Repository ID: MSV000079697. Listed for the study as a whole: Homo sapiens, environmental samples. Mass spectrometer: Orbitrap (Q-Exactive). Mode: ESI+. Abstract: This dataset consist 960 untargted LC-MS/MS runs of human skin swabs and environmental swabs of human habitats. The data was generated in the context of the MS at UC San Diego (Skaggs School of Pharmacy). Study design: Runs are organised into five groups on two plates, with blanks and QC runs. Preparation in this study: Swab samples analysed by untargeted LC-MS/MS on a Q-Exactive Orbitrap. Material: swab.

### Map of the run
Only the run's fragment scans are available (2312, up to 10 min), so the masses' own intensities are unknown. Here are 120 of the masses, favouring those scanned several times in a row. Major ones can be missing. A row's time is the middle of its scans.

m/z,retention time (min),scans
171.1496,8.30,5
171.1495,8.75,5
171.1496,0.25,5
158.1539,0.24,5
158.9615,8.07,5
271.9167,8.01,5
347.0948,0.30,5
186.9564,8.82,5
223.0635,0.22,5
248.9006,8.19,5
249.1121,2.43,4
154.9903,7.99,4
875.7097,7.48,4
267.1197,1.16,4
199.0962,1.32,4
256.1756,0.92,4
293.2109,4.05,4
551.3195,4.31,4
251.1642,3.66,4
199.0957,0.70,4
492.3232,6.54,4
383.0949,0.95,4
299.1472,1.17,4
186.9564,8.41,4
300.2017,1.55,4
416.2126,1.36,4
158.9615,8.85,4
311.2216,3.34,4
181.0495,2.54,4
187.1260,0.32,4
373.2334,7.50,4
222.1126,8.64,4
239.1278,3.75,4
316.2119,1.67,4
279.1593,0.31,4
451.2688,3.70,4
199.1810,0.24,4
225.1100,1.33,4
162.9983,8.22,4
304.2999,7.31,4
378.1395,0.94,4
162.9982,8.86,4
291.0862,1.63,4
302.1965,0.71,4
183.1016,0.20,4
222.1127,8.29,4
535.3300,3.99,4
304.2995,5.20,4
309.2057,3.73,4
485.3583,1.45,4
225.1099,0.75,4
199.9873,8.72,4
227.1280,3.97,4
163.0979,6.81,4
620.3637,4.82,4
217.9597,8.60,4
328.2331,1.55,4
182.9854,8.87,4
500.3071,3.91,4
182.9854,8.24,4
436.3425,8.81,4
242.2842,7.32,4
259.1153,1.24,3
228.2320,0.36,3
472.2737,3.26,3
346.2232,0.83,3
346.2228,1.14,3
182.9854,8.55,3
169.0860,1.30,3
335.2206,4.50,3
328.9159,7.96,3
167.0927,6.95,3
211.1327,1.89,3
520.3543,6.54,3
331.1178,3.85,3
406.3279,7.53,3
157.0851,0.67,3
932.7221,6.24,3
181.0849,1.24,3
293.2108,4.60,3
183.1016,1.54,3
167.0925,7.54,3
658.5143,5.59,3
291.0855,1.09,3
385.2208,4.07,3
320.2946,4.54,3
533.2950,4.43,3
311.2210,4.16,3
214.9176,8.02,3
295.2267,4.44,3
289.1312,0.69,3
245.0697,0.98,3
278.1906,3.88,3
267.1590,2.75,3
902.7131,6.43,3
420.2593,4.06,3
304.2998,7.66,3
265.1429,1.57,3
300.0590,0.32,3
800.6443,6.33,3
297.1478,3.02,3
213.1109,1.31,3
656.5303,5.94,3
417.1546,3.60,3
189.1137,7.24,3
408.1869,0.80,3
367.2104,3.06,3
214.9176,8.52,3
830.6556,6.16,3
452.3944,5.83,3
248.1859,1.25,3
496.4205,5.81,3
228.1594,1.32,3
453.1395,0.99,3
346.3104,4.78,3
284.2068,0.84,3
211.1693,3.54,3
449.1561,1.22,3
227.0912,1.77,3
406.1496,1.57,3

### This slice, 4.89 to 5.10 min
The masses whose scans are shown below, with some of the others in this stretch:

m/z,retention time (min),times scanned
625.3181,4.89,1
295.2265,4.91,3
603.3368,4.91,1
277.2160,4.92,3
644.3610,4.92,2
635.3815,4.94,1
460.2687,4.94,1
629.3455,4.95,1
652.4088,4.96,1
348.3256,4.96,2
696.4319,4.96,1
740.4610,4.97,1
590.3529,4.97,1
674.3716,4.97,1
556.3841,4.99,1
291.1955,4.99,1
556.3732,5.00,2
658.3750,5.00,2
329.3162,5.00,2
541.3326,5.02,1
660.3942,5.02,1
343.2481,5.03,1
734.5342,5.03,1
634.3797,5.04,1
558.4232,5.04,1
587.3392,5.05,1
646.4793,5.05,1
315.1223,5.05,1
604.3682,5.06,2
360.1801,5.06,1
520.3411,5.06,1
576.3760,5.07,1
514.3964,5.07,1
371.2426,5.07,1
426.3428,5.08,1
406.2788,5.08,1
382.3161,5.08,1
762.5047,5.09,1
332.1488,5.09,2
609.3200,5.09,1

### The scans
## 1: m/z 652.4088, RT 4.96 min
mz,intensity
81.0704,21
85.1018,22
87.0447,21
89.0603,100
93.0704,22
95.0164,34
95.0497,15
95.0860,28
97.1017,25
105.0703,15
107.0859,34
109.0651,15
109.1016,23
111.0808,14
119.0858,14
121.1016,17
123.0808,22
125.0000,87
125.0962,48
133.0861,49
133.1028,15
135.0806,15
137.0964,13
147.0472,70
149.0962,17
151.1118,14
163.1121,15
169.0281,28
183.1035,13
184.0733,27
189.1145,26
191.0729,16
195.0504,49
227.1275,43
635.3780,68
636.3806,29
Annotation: Ion formula probably C35H58NO10+. The call may need more than this one scan.
Assigned peaks:
81.0704 C6H9+
85.1018 C6H13+
87.0447 C4H7O2+
93.0704 C7H9+
95.0497 C6H7O+
95.0860 C7H11+
97.1017 C7H13+
105.0703 C8H9+
107.0859 C8H11+
109.0651 C7H9O+
109.1016 C8H13+
111.0808 C7H11O+
119.0858 C9H11+
121.1016 C9H13+
123.0808 C8H11O+
125.0962 C8H13O+
135.0806 C9H11O+
137.0964 C9H13O+
149.0962 C10H13O+
151.1118 C10H15O+
163.1121 C11H15O+
189.1145 C12H15NO+•
191.0729 C14H9N+•
195.0504 C6H11O7+
227.1275 C12H19O4+
635.3780 C35H55O10+ (NH3 lost)

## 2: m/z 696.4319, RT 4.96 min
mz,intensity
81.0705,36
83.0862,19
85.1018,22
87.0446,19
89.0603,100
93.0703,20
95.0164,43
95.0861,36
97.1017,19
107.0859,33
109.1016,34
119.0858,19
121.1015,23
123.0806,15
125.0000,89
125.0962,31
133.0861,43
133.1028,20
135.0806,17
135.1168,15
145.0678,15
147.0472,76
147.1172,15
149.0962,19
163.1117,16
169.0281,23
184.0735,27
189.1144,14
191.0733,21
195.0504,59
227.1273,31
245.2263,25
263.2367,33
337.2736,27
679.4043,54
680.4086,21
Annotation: Neutral losses: NH3 to 679.4043. Small ions: 149.0962 C10H13O+, 147.1172 C11H15+, 135.1168 C10H15+, 135.0806 C9H11O+, 125.0962 C8H13O+, 123.0806 C8H11O+, 121.1015 C9H13+, 119.0858 C9H11+, 109.1016 C8H13+, 107.0859 C8H11+, 97.1017 C7H13+, 95.0861 C7H11+, 93.0703 C7H9+, 89.0603 C4H9O2+, 87.0446 C4H7O2+, 85.1018 C6H13+, 83.0862 C6H11+, 81.0705 C6H9+. Possible markers: 89.0603 (polyethylene glycol unit).

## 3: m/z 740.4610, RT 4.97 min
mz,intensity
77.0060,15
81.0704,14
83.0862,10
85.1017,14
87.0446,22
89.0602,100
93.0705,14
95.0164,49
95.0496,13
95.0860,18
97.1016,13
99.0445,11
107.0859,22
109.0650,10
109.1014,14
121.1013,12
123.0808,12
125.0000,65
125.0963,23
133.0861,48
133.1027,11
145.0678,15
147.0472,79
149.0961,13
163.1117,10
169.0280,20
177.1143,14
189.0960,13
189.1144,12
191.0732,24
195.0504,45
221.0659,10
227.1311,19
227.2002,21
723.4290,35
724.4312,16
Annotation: Small ions: 149.0961 C10H13O+, 125.0963 C8H13O+, 123.0808 C8H11O+, 121.1013 C9H13+, 109.1014 C8H13+, 109.0650 C7H9O+, 107.0859 C8H11+, 99.0445 C5H7O2+, 97.1016 C7H13+, 95.0860 C7H11+, 95.0496 C6H7O+, 93.0705 C7H9+, 89.0602 C4H9O2+, 87.0446 C4H7O2+, 85.1017 C6H13+, 83.0862 C6H11+, 81.0704 C6H9+. Possible markers: 89.0602 (polyethylene glycol unit).

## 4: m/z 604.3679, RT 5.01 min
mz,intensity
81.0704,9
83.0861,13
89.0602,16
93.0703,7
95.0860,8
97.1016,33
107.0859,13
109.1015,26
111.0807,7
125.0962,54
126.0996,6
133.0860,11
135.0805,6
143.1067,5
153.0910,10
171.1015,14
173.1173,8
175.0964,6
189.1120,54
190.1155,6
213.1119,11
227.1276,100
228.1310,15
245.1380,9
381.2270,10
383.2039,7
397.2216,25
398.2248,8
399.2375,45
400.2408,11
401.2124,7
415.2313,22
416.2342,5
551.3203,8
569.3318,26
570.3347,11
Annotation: Ion formula probably C30H54NO11+.
Assigned peaks:
81.0704 C6H9+
83.0861 C6H11+
89.0602 C4H9O2+
93.0703 C7H9+
95.0860 C7H11+
97.1016 C7H13+
107.0859 C8H11+
109.1015 C8H13+
111.0807 C7H11O+
125.0962 C8H13O+
135.0805 C9H11O+
143.1067 C8H15O2+
153.0910 C9H13O2+
171.1015 C9H15O3+
173.1173 C9H17O3+
175.0964 C8H15O4+
189.1120 C9H17O4+
213.1119 C11H17O4+
227.1276 C12H19O4+
245.1380 C12H21O5+
381.2270 C21H33O6+
397.2216 C21H33O7+
399.2375 C21H35O7+
415.2313 C21H35O8+
551.3203 C30H47O9+ (2 H2O + NH3 lost)
569.3318 C30H49O10+ (H2O + NH3 lost)

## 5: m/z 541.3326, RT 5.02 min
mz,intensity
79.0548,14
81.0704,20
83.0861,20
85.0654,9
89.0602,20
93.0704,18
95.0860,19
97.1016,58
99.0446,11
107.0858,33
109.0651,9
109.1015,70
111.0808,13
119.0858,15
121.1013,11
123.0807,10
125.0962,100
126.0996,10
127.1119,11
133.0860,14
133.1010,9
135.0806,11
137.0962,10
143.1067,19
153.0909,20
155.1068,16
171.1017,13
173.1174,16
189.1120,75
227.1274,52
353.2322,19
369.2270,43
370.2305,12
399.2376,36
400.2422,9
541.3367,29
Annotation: Ion formula probably C27H50NaO9+. The call may need more than this one scan.
Ranked candidates for C27H50O9 [M+Na]+:
0.08 CCCCCCCCC(CC(=O)O)OC(=O)CC(CCCCCCC)OC1OC(C)C(O)C(O)C1O (in silico)
0.03 CCCCCCCC(CC(=O)OC)OC(=O)CC(CCCCCCC)OC1OC(C)C(O)C(O)C1O (in silico)
0.89 other
Assigned peaks:
79.0548 C6H7+
81.0704 C6H9+
83.0861 C6H11+
85.0654 C5H9O+
89.0602 C4H9O2+
93.0704 C7H9+
95.0860 C7H11+
97.1016 C7H13+
99.0446 C5H7O2+
107.0858 C8H11+
109.0651 C7H9O+
109.1015 C8H13+
111.0808 C7H11O+
119.0858 C9H11+
121.1013 C9H13+
123.0807 C8H11O+
125.0962 C8H13O+
127.1119 C8H15O+
135.0806 C9H11O+
137.0962 C9H13O+
143.1067 C8H15O2+
153.0909 C9H13O2+
155.1068 C9H15O2+
171.1017 C9H15O3+
173.1174 C9H17O3+
189.1120 C9H17O4+
227.1274 C12H19O4+
353.2322 C20H33O5+
541.3367 C27H50NaO9+ precursor

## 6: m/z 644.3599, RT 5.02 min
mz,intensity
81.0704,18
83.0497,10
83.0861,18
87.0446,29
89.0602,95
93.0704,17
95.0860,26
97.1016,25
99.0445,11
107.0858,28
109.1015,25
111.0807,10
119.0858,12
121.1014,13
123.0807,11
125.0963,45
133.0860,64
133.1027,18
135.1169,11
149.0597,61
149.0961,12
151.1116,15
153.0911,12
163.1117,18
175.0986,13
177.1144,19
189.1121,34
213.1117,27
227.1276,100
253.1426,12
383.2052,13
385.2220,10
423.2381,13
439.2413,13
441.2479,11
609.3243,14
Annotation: Neutral losses: H2O + NH3 to 609.3243. Small ions: 149.0961 C10H13O+, 135.1169 C10H15+, 125.0963 C8H13O+, 123.0807 C8H11O+, 121.1014 C9H13+, 119.0858 C9H11+, 111.0807 C7H11O+, 109.1015 C8H13+, 107.0858 C8H11+, 99.0445 C5H7O2+, 97.1016 C7H13+, 95.0860 C7H11+, 93.0704 C7H9+, 89.0602 C4H9O2+, 87.0446 C4H7O2+, 83.0861 C6H11+, 83.0497 C5H7O+, 81.0704 C6H9+. Possible markers: 89.0602 (polyethylene glycol unit).

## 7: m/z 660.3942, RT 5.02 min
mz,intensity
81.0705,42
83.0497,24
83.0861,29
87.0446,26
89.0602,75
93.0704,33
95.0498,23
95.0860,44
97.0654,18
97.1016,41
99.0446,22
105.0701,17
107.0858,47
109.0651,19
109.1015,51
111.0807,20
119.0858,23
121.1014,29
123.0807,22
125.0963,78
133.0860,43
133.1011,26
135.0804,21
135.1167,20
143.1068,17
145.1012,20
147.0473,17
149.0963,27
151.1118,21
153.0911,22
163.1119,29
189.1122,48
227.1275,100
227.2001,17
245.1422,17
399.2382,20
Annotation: Ion formula probably C33H58NO12+. This ion alone may not settle the call.
Assigned peaks:
81.0705 C6H9+
83.0497 C5H7O+
83.0861 C6H11+
87.0446 C4H7O2+
89.0602 C4H9O2+
93.0704 C7H9+
95.0498 C6H7O+
95.0860 C7H11+
97.0654 C6H9O+
97.1016 C7H13+
99.0446 C5H7O2+
105.0701 C8H9+
107.0858 C8H11+
109.0651 C7H9O+
109.1015 C8H13+
111.0807 C7H11O+
119.0858 C9H11+
121.1014 C9H13+
123.0807 C8H11O+
125.0963 C8H13O+
135.0804 C9H11O+
135.1167 C10H15+
143.1068 C8H15O2+
145.1012 C11H13+
149.0963 C10H13O+
151.1118 C10H15O+
153.0911 C9H13O2+
163.1119 C11H15O+
189.1122 C9H17O4+
227.1275 C12H19O4+
227.2001 C14H27O2+
245.1422 C15H19NO2+•
399.2382 C21H35O7+

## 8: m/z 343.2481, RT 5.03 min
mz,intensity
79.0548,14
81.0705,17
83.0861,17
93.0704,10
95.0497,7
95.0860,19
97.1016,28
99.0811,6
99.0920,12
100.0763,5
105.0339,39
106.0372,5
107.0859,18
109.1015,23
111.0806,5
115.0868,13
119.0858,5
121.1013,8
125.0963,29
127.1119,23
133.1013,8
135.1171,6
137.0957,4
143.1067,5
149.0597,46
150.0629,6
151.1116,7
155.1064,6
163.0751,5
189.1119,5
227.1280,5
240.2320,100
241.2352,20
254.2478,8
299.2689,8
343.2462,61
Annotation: Ion formula C19H35O5+; adduct and structure open. A better scan would help confirm this.
Assigned peaks:
79.0548 C6H7+
81.0705 C6H9+
83.0861 C6H11+
93.0704 C7H9+
95.0497 C6H7O+
95.0860 C7H11+
97.1016 C7H13+
99.0811 C6H11O+
105.0339 C7H5O+
107.0859 C8H11+
109.1015 C8H13+
111.0806 C7H11O+
119.0858 C9H11+
121.1013 C9H13+
125.0963 C8H13O+
127.1119 C8H15O+
135.1171 C10H15+
137.0957 C9H13O+
143.1067 C8H15O2+
149.0597 C9H9O2+
151.1116 C10H15O+
155.1064 C9H15O2+
163.0751 C10H11O2+
189.1119 C9H17O4+
227.1280 C12H19O4+
343.2462 C19H35O5+ precursor

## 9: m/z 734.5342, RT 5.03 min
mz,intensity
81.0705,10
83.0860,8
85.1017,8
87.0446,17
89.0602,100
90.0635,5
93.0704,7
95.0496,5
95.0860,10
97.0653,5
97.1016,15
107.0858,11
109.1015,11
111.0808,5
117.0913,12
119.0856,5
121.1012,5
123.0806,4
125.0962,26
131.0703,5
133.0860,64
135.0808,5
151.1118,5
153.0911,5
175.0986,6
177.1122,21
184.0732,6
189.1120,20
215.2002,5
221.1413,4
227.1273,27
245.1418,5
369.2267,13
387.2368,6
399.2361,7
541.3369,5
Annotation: Tentative formulas, best first: C39H77NO9P+, score 0.71. Top candidate: [M+H]+ of C39H76NO9P. Assuming C39H77NO9P+: peaks explained: 369.2267 C20H33O6+, 227.1273 C12H19O4+, 215.2002 C13H27O2+, 189.1120 C9H17O4+, 184.0732 C5H15NO4P+, 153.0911 C9H13O2+, 151.1118 C10H15O+, 135.0808 C9H11O+, 131.0703 C6H11O3+, 125.0962 C8H13O+, 123.0806 C8H11O+, 121.1012 C9H13+, 119.0856 C9H11+, 117.0913 C6H13O2+, 111.0808 C7H11O+, 109.1015 C8H13+, 107.0858 C8H11+, 97.1016 C7H13+, 97.0653 C6H9O+, 95.0860 C7H11+, 95.0496 C6H7O+, 93.0704 C7H9+, 87.0446 C4H7O2+, 85.1017 C6H13+, 83.0860 C6H11+, 81.0705 C6H9+.

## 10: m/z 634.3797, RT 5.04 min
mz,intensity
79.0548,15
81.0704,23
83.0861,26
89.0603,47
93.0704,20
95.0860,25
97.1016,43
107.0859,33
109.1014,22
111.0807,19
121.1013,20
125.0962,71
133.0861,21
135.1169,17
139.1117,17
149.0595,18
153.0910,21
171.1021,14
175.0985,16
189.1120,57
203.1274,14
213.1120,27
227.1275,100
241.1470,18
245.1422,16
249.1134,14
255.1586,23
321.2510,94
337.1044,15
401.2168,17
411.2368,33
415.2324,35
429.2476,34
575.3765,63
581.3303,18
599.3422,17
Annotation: Ion formula probably C31H56NO12+.
Assigned peaks:
79.0548 C6H7+
81.0704 C6H9+
83.0861 C6H11+
89.0603 C4H9O2+
93.0704 C7H9+
95.0860 C7H11+
97.1016 C7H13+
107.0859 C8H11+
109.1014 C8H13+
111.0807 C7H11O+
121.1013 C9H13+
125.0962 C8H13O+
135.1169 C10H15+
139.1117 C9H15O+
149.0595 C9H9O2+
153.0910 C9H13O2+
171.1021 C9H15O3+
175.0985 C11H13NO+•
189.1120 C9H17O4+
203.1274 C10H19O4+
213.1120 C11H17O4+
227.1275 C12H19O4+
241.1470 C16H19NO+•
245.1422 C15H19NO2+•
249.1134 C14H17O4+
255.1586 C14H23O4+
401.2168 C20H33O8+
411.2368 C22H35O7+
415.2324 C21H35O8+
429.2476 C22H37O8+
581.3303 C31H49O10+ (2 H2O + NH3 lost)
599.3422 C31H51O11+ (H2O + NH3 lost)

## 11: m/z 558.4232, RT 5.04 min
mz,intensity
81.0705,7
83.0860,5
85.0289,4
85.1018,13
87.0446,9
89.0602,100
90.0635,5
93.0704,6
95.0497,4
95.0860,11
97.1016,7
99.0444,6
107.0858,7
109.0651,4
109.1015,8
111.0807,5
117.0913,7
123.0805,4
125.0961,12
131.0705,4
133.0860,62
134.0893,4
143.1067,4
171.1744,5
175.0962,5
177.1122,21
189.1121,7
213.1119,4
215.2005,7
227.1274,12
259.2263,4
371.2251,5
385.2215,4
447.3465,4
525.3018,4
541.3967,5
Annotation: C27H60NO10+; most likely C27H56O10 as [M+NH4]+. No structure assigned. A better scan would help confirm this.
Ranked candidates for C27H56O10 [M+NH4]+:
0.48 CCCCCCCCCOCCOCCOCCOCCOCCOCCOCCOCCOCCO
0.52 other
Assigned peaks:
81.0705 C6H9+
83.0860 C6H11+
85.1018 C6H13+
87.0446 C4H7O2+
89.0602 C4H9O2+
93.0704 C7H9+
95.0860 C7H11+
97.1016 C7H13+
99.0444 C5H7O2+
107.0858 C8H11+
109.0651 C7H9O+
109.1015 C8H13+
111.0807 C7H11O+
117.0913 C6H13O2+
125.0961 C8H13O+
143.1067 C8H15O2+
171.1744 C11H23O+
175.0962 C8H15O4+
177.1122 C8H17O4+
189.1121 C9H17O4+
215.2005 C13H27O2+
227.1274 C12H19O4+
541.3967 C27H57O10+ (NH3 lost)

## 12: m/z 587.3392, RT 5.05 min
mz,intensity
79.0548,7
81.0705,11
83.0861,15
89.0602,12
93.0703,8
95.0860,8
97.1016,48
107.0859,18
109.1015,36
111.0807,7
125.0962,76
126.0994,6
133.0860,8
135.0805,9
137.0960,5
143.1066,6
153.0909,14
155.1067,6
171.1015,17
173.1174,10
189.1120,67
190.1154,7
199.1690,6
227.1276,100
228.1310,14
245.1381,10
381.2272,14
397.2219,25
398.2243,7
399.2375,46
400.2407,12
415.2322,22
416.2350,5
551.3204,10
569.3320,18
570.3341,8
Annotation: Ion formula probably C30H51O11+.
Assigned peaks:
79.0548 C6H7+
81.0705 C6H9+
83.0861 C6H11+
89.0602 C4H9O2+
93.0703 C7H9+
95.0860 C7H11+
97.1016 C7H13+
107.0859 C8H11+
109.1015 C8H13+
111.0807 C7H11O+
125.0962 C8H13O+
135.0805 C9H11O+
137.0960 C9H13O+
143.1066 C8H15O2+
153.0909 C9H13O2+
155.1067 C9H15O2+
171.1015 C9H15O3+
173.1174 C9H17O3+
189.1120 C9H17O4+
199.1690 C12H23O2+
227.1276 C12H19O4+
245.1381 C12H21O5+
381.2272 C21H33O6+
397.2219 C21H33O7+
399.2375 C21H35O7+
415.2322 C21H35O8+
551.3204 C30H47O9+ (2 H2O lost)
569.3320 C30H49O10+ (H2O lost)

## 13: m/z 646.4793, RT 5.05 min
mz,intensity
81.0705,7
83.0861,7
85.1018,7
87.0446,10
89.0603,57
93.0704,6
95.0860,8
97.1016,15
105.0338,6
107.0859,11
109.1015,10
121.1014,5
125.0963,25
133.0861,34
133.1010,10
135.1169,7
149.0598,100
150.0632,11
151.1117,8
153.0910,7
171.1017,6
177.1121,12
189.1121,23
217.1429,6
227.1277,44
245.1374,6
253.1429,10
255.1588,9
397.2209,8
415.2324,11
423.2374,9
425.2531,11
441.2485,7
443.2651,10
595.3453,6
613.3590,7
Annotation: Small ions: 171.1017 C9H15O3+, 135.1169 C10H15+, 125.0963 C8H13O+, 121.1014 C9H13+, 109.1015 C8H13+, 107.0859 C8H11+, 97.1016 C7H13+, 95.0860 C7H11+, 93.0704 C7H9+, 89.0603 C4H9O2+, 87.0446 C4H7O2+, 85.1018 C6H13+, 83.0861 C6H11+, 81.0705 C6H9+. Possible markers: 89.0603 (polyethylene glycol unit).

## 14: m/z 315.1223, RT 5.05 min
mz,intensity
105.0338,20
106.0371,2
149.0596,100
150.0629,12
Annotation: [M+H]+ of C18H18O5; probably Diethylene glycol dibenzoate, O=C(OCCOCCOC(=O)c1ccccc1)c1ccccc1 or a near isomer.
Ranked candidates for C18H18O5 [M+H]+:
0.42 Diethylene glycol dibenzoate, O=C(OCCOCCOC(=O)c1ccccc1)c1ccccc1
0.58 other
Assigned peaks:
105.0338 C7H5O+
149.0596 C9H9O2+

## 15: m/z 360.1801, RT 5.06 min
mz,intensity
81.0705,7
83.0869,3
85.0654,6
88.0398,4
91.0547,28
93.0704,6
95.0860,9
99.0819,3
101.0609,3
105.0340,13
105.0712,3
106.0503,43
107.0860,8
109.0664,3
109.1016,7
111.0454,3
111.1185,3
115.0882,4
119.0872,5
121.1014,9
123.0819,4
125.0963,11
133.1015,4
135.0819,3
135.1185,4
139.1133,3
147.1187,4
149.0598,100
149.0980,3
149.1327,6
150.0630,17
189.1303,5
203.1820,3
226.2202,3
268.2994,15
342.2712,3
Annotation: Ion formula probably C20H26NO5+. A better scan would help confirm this.
Assigned peaks:
81.0705 C6H9+
85.0654 C5H9O+
91.0547 C7H7+
93.0704 C7H9+
95.0860 C7H11+
105.0340 C7H5O+
107.0860 C8H11+
109.1016 C8H13+
121.1014 C9H13+
125.0963 C8H13O+
149.0598 C9H9O2+
149.1327 C11H17+

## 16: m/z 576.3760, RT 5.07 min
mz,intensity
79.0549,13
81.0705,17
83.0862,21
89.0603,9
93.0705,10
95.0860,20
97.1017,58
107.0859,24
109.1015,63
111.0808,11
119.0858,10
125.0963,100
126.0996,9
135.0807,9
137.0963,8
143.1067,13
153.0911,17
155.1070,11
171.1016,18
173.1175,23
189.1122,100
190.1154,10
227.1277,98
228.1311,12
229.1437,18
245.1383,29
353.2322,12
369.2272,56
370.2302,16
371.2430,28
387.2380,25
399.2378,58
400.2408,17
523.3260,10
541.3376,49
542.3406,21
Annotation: Ion formula probably C29H54NO10+.
Assigned peaks:
79.0549 C6H7+
81.0705 C6H9+
83.0862 C6H11+
89.0603 C4H9O2+
93.0705 C7H9+
95.0860 C7H11+
97.1017 C7H13+
107.0859 C8H11+
109.1015 C8H13+
111.0808 C7H11O+
119.0858 C9H11+
125.0963 C8H13O+
135.0807 C9H11O+
137.0963 C9H13O+
143.1067 C8H15O2+
153.0911 C9H13O2+
155.1070 C9H15O2+
171.1016 C9H15O3+
173.1175 C9H17O3+
189.1122 C9H17O4+
227.1277 C12H19O4+
229.1437 C12H21O4+
245.1383 C12H21O5+
353.2322 C20H33O5+
369.2272 C20H33O6+
371.2430 C20H35O6+
387.2380 C20H35O7+
399.2378 C21H35O7+
523.3260 C29H47O8+ (2 H2O + NH3 lost)
541.3376 C29H49O9+ (H2O + NH3 lost)

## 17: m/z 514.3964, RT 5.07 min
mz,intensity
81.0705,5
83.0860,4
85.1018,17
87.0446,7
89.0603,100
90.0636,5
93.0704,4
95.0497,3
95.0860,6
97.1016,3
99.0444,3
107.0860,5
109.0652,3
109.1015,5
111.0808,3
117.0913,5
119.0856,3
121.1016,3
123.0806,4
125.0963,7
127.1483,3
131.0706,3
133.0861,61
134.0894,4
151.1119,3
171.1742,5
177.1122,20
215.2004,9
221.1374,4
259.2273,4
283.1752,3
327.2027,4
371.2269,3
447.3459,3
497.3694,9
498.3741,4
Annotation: Tentatively CCCCCCCCCOCCOCCOCCOCCOCCOCCOCCOCCO (C25H52O9, [M+NH4]+). Likely class: Organooxygen compounds.
Ranked candidates for C25H52O9 [M+NH4]+:
0.62 CCCCCCCCCOCCOCCOCCOCCOCCOCCOCCOCCO
0.38 other
Assigned peaks:
81.0705 C6H9+
85.1018 C6H13+
87.0446 C4H7O2+
89.0603 C4H9O2+
93.0704 C7H9+
95.0860 C7H11+
107.0860 C8H11+
109.1015 C8H13+
117.0913 C6H13O2+
125.0963 C8H13O+
171.1742 C11H23O+
177.1122 C8H17O4+
215.2004 C13H27O2+
259.2273 C15H31O3+
327.2027 C14H31O8+
497.3694 C25H53O9+ (NH3 lost)

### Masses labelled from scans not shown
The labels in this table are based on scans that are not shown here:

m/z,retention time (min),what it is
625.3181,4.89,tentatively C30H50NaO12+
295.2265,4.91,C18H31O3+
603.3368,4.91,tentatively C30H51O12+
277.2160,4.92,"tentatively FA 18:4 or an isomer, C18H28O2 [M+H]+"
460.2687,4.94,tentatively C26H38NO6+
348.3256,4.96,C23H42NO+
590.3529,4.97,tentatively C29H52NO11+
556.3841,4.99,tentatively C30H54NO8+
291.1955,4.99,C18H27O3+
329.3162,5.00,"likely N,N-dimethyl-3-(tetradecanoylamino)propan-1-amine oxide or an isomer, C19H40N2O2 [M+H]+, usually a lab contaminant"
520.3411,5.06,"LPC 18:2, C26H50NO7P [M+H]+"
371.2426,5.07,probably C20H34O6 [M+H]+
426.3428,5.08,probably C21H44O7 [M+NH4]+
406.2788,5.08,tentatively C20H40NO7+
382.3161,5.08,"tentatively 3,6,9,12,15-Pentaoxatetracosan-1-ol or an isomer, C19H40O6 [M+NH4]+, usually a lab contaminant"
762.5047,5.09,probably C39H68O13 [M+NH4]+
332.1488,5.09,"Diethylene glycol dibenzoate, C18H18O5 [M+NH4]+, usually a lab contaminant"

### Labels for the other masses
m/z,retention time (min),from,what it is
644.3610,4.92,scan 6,unassigned
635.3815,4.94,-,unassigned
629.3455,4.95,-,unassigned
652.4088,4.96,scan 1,tentatively C35H58NO10+
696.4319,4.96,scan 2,unassigned
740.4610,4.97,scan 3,unassigned
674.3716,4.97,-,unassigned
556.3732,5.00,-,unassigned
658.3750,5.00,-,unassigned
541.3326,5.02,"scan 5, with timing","tentatively C27H50NaO9+, though it may just be [M+2Na-H]+ of the molecule that gives 514.3964 (tentatively CCCCCCCCCOCCOCCOCCOCCOCCOCCOCCOCCO), usually a lab contaminant"
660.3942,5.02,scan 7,tentatively C33H58NO12+
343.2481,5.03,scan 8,probably C19H35O5+
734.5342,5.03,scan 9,unassigned
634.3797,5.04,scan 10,tentatively C31H56NO12+
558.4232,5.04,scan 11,probably C27H56O10 [M+NH4]+
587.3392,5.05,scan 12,tentatively C30H51O11+
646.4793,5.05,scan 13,unassigned
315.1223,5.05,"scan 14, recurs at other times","likely Diethylene glycol dibenzoate or an isomer, C18H18O5 [M+H]+, usually a lab contaminant (perhaps background, or a peak's tail)"
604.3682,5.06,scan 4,tentatively C30H54NO11+
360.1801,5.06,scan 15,tentatively C20H26NO5+
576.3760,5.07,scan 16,tentatively C29H54NO10+
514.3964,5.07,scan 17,"tentatively CCCCCCCCCOCCOCCOCCOCCOCCOCCOCCOCCO, C25H52O9 [M+NH4]+, usually a lab contaminant"
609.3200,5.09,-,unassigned